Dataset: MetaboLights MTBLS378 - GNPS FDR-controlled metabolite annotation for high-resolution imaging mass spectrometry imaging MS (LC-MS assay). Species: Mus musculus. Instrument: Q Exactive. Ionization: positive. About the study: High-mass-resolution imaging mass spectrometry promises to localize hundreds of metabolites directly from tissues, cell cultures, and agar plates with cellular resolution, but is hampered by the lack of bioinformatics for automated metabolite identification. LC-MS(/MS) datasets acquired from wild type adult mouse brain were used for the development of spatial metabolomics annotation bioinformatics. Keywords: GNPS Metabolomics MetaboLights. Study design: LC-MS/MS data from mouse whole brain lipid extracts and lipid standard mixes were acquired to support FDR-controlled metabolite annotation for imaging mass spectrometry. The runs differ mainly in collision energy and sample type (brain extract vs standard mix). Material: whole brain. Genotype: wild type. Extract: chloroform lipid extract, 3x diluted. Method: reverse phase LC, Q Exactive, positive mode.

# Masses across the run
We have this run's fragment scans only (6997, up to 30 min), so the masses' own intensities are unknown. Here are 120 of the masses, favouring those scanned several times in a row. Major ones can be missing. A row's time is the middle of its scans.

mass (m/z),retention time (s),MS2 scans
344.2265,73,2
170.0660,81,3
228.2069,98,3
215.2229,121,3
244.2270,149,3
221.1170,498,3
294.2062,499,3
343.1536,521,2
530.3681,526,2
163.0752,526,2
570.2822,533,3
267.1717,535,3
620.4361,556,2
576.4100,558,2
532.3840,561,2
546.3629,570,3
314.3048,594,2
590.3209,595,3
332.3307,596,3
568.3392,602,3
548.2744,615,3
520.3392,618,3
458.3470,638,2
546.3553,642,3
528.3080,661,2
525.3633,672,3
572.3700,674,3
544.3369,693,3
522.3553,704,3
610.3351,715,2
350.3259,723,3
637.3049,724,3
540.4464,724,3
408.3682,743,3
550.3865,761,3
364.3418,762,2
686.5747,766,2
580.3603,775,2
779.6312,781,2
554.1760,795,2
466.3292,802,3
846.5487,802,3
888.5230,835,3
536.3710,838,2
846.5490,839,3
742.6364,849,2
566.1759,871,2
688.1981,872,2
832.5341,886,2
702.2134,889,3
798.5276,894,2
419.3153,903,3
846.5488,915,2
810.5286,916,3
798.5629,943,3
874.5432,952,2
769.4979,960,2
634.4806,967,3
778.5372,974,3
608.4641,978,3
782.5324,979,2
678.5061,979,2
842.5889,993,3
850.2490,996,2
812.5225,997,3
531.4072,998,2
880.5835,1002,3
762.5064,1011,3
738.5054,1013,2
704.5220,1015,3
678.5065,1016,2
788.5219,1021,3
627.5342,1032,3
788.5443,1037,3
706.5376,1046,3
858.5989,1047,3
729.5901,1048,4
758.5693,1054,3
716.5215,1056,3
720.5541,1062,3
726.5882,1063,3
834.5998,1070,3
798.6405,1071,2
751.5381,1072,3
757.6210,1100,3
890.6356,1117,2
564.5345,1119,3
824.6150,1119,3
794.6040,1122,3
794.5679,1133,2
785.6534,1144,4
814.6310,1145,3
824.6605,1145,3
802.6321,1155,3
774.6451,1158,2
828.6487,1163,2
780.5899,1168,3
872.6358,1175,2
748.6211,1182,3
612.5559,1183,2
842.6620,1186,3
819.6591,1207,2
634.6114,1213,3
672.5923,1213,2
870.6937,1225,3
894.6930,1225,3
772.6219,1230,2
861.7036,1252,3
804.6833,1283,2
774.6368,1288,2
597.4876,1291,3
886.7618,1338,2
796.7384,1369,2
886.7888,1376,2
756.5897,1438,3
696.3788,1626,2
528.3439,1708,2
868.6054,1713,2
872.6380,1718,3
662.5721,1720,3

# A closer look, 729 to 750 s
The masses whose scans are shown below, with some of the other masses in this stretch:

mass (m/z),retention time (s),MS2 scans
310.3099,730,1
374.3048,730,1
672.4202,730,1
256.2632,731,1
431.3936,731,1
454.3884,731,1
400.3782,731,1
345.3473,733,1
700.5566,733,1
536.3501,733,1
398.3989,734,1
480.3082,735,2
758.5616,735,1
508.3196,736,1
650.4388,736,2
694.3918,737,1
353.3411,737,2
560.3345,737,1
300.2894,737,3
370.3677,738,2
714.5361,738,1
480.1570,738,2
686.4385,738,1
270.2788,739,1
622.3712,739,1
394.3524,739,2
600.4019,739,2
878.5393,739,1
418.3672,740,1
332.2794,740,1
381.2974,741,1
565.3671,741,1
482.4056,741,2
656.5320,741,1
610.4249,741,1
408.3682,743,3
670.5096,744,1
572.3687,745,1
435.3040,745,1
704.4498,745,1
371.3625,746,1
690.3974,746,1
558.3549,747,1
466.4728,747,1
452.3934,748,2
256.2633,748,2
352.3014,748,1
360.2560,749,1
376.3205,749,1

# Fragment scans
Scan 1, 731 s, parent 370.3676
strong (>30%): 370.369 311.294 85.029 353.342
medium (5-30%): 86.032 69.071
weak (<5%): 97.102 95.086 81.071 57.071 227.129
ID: The ion is C23H48NO2+.

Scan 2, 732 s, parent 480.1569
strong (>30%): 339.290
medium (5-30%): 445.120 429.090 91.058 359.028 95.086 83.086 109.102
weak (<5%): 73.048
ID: Small ions: 109.102 C8H13+, 95.086 C7H11+, 83.086 C6H11+.

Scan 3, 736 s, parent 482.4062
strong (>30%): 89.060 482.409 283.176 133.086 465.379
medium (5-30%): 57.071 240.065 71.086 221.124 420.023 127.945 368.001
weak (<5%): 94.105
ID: C25H56NO7+; most likely C25H52O7 as [M+NH4]+. No structure assigned. Estimated probability 0.88. Likely class: Organooxygen compounds.
Structure candidates for C25H52O7 [M+NH4]+, most likely first:
- CCCCCCCCCCCCCOCCOCCOCCOCCOCCOCCO 0.28
- CCCCCCCCCCCC(C)OCCOCCOCCOCCOCCOCCO (in silico) 0.06
- something else 0.66
Peaks:
- 482.409 = C25H56NO7+ precursor
- 465.379 = C25H53O7+
- 283.176 = C12H27O7+
- 71.086 = C5H11+
- 57.071 = C4H9+

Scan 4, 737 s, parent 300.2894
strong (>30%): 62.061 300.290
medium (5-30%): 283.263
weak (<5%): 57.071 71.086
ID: Putatively Palmitoylethanolamide (C18H37NO2, [M+H]+): CCCCCCCCCCCCCCCC(=O)NCCO Shorthand NAE 16:0. Branching and double-bond position are not determined by this spectrum. Belongs to Organic acids and derivatives > Carboximidic acids and derivatives.
Peaks:
- 300.290 = C18H38NO2+ precursor
- 71.086 = C5H11+
- 62.061 = C2H8NO+
- 57.071 = C4H9+

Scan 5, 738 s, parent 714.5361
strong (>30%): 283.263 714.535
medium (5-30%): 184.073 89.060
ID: C36H76NO12+; most likely C36H72O12 as [M+NH4]+. No structure assigned.

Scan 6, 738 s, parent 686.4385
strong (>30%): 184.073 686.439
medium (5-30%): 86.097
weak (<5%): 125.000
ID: Tentative composition C36H65NO9P+. Estimated probability 0.63. Likely class: Glycerophospholipids.
Peaks:
- 686.439 = C36H65NO9P+ precursor
- 125.000 = C2H6O4P+
- 86.097 = C5H12N+

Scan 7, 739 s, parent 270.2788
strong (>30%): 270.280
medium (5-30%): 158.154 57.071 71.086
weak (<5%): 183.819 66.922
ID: C17H36NO+; most likely C17H35NO as [M+H]+. No structure assigned. Estimated probability 0.74.
Structure candidates for C17H35NO [M+H]+, most likely first:
- 7-methyl-N-octyloctanamide, CCCCCCCCNC(=O)CCCCCC(C)C 0.28
- N-octylnonanamide, CCCCCCCCNC(=O)CCCCCCCC 0.08
- Capsi-amide, CC(=O)NCCCCCCCCCCCCC(C)C 0.06
- something else 0.58
Peaks:
- 270.280 = C17H36NO+ precursor
- 158.154 = C9H20NO+
- 71.086 = C5H11+
- 57.071 = C4H9+

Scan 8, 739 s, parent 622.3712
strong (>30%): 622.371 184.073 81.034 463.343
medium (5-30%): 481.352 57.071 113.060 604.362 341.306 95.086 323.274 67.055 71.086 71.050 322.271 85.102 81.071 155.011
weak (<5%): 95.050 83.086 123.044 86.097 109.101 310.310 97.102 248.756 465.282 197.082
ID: The ion is C30H57NO10P+. Estimated probability 0.92.
Peaks:
- 622.371 = C30H57NO10P+ precursor
- 604.362 = C30H55NO9P+
- 481.352 = C28H49O6+
- 463.343 = C28H47O5+
- 341.306 = C21H41O3+
- 323.274 = C24H35+
- 197.082 = C10H13O4+
- 155.011 = C3H8O5P+
- 123.044 = C7H7O2+
- 113.060 = C6H9O2+
- 109.101 = C8H13+
- 97.102 = C7H13+
- 95.086 = C7H11+
- 95.050 = C6H7O+
- 86.097 = C5H12N+
- 85.102 = C6H13+
- 83.086 = C6H11+
- 81.071 = C6H9+
- 81.034 = C5H5O+
- 71.086 = C5H11+
- 71.050 = C4H7O+
- 67.055 = C5H7+
- 57.071 = C4H9+

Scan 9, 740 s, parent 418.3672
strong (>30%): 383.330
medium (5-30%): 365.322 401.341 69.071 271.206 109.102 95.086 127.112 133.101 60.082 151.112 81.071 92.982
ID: C27H48NO2+; most likely C27H44O2 as [M+NH4]+. No structure assigned.

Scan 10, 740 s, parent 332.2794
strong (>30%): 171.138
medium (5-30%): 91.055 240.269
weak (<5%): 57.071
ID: C18H38NO4+; most likely C18H34O4 as [M+NH4]+. No structure assigned. Estimated probability 0.93. Likely class: Fatty Acyls.
Structure candidates for C18H34O4 [M+NH4]+, most likely first:
- 2-octanoyloxyethyl octanoate, CCCCCCCC(=O)OCCOC(=O)CCCCCCC 0.44
- 2-(2-ethylhexanoyloxy)ethyl 2-ethylhexanoate, CCCCC(CC)C(=O)OCCOC(=O)C(CC)CCCC 0.04
- something else 0.52
Peaks:
- 240.269 = C16H34N+
- 171.138 = C10H19O2+
- 91.055 = C7H7+
- 57.071 = C4H9+

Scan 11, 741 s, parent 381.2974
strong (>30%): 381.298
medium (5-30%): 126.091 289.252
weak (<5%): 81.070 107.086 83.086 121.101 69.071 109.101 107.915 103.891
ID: Small ions: 121.101 C9H13+, 109.101 C8H13+, 107.086 C8H11+, 83.086 C6H11+, 81.070 C6H9+, 69.071 C5H9+.

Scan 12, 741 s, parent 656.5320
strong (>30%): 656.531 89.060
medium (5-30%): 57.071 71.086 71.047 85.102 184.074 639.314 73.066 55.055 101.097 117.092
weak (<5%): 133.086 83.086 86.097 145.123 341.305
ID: Tentatively CCCCCCCCCCCCCCCCOCCOCCOCCOCCOCCOCCOCCOCCOCCO or a related isomer (C34H70O10, [M+NH4]+). Estimated probability 0.68. Likely class: Organooxygen compounds.
Peaks:
- 656.531 = C34H74NO10+ precursor
- 145.123 = C8H17O2+
- 117.092 = C6H13O2+
- 101.097 = C6H13O+
- 85.102 = C6H13+
- 83.086 = C6H11+
- 73.066 = C4H9O+
- 71.086 = C5H11+
- 57.071 = C4H9+
- 55.055 = C4H7+

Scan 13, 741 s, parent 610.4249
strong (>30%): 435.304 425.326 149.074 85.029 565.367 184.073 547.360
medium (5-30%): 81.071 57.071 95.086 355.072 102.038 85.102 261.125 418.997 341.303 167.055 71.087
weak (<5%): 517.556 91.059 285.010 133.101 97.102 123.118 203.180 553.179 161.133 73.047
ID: Small ions: 95.086 C7H11+, 85.102 C6H13+, 85.029 C4H5O2+, 81.071 C6H9+.

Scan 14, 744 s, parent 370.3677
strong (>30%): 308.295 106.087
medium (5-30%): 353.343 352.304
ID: The ion is C23H48NO2+. Estimated probability 0.95.
Peaks:
- 353.343 = C23H45O2+
- 308.295 = C20H38NO+
- 106.087 = C4H12NO2+

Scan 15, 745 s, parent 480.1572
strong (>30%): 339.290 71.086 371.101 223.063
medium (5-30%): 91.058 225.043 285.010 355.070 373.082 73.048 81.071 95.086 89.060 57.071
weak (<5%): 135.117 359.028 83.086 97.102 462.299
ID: Small ions: 95.086 C7H11+, 89.060 C4H9O2+, 81.071 C6H9+, 71.086 C5H11+.

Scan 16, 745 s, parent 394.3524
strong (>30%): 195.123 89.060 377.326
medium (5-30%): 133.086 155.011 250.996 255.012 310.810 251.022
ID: C21H48NO5+; most likely C21H44O5 as [M+NH4]+. No structure assigned. Estimated probability 0.93. Likely class: Organooxygen compounds.
Structure candidates for C21H44O5 [M+NH4]+, most likely first:
- 2-[2-[2-(2-tridecoxyethoxy)ethoxy]ethoxy]ethanol, CCCCCCCCCCCCCOCCOCCOCCOCCO 0.13
- 2-[2-[2-(2-tridecan-7-yloxyethoxy)ethoxy]ethoxy]ethanol, CCCCCCC(CCCCCC)OCCOCCOCCOCCO 0.06
- CCCCCCCCCCCC(C)OCCOCCOCCOCCO (in silico) 0.04
- something else 0.77
Peaks:
- 377.326 = C21H45O5+
- 195.123 = C8H19O5+

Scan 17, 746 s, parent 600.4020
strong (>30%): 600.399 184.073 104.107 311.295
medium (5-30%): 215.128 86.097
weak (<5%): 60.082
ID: Fragments are those of a lysophosphatidylcholine. Mass fits LPC 24:4, C32H58NO7P, as [M+H]+.
Peaks:
- 600.399 = C32H59NO7P+ precursor
- 311.295 = C20H39O2+
- 215.128 = C11H19O4+
- 104.107 = C5H14NO+
- 86.097 = C5H12N+
- 60.082 = C3H10N+

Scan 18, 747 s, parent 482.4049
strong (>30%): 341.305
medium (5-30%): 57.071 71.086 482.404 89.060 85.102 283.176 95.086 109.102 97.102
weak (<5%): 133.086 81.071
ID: The ion is C25H56NO7+. A better scan would help confirm this. Some main peaks are unassigned, so the spectrum may be mixed.

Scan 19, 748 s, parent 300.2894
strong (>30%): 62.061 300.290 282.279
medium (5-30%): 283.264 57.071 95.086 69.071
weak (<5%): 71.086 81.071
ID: Lipid: NAE 16:0 (C18H37NO2, [M+H]+).
Peaks:
- 300.290 = C18H38NO2+ precursor
- 283.264 = C18H35O2+
- 282.279 = C18H36NO+
- 95.086 = C7H11+
- 81.071 = C6H9+
- 71.086 = C5H11+
- 69.071 = C5H9+
- 62.061 = C2H8NO+
- 57.071 = C4H9+

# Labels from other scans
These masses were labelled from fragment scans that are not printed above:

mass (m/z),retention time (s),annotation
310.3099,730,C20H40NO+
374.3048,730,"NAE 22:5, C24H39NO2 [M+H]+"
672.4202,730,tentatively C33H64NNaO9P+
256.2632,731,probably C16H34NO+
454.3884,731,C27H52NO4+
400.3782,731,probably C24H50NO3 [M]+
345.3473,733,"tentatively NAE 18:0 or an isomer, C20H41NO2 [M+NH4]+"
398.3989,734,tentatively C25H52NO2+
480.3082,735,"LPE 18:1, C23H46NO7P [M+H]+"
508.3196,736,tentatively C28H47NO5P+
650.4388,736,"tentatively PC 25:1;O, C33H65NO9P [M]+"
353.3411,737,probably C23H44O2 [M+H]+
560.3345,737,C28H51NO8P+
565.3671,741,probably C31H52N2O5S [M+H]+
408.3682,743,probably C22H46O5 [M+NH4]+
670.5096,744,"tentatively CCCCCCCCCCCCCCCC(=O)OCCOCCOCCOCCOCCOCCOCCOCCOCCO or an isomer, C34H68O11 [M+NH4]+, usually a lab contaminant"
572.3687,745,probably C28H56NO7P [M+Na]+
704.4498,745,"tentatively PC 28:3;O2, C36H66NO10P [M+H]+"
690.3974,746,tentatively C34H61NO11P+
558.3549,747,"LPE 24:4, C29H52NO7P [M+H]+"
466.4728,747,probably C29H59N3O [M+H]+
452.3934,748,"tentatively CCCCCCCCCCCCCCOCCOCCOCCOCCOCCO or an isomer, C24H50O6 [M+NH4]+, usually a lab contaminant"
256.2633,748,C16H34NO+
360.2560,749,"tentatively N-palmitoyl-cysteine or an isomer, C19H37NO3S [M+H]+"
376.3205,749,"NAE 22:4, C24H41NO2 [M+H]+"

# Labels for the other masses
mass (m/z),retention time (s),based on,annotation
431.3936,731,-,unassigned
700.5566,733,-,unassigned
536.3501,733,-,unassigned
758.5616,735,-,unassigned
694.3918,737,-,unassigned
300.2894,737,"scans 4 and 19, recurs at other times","putatively Palmitoylethanolamide or an isomer, C18H37NO2 [M+H]+ (perhaps background, or a peak's tail)"
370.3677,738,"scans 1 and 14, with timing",probably [M+NH4]+ of the molecule that gives 353.3411 (C23H44O2)
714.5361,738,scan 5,probably C36H72O12 [M+NH4]+
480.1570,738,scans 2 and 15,unassigned
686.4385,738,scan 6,tentatively C36H65NO9P+
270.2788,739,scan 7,probably C17H35NO [M+H]+
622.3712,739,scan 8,C30H57NO10P+
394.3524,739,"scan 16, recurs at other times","probably C21H44O5 [M+NH4]+ (perhaps background, or a peak's tail)"
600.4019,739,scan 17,"LPC 24:4, C32H58NO7P [M+H]+"
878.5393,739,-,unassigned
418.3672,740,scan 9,probably C27H44O2 [M+NH4]+
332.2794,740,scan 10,probably C18H34O4 [M+NH4]+
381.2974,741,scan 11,unassigned
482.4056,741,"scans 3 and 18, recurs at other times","probably C25H52O7 [M+NH4]+ (perhaps background, or a peak's tail)"
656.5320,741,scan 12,"tentatively CCCCCCCCCCCCCCCCOCCOCCOCCOCCOCCOCCOCCOCCOCCO or an isomer, C34H70O10 [M+NH4]+, usually a lab contaminant"
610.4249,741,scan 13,unassigned
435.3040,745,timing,probably [M+2Na-H]+ of the molecule that gives 408.3682 (C22H46O5)
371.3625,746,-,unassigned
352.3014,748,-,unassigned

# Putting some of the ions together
- At 737 s, 2 masses probably come from one molecule, C23H44O2: 353.3411 [M+H]+ and 370.3677 [M+NH4]+.
- At 743 s, 2 masses probably come from one molecule, C22H46O5: 408.3682 [M+NH4]+ and 435.3040 [M+2Na-H]+.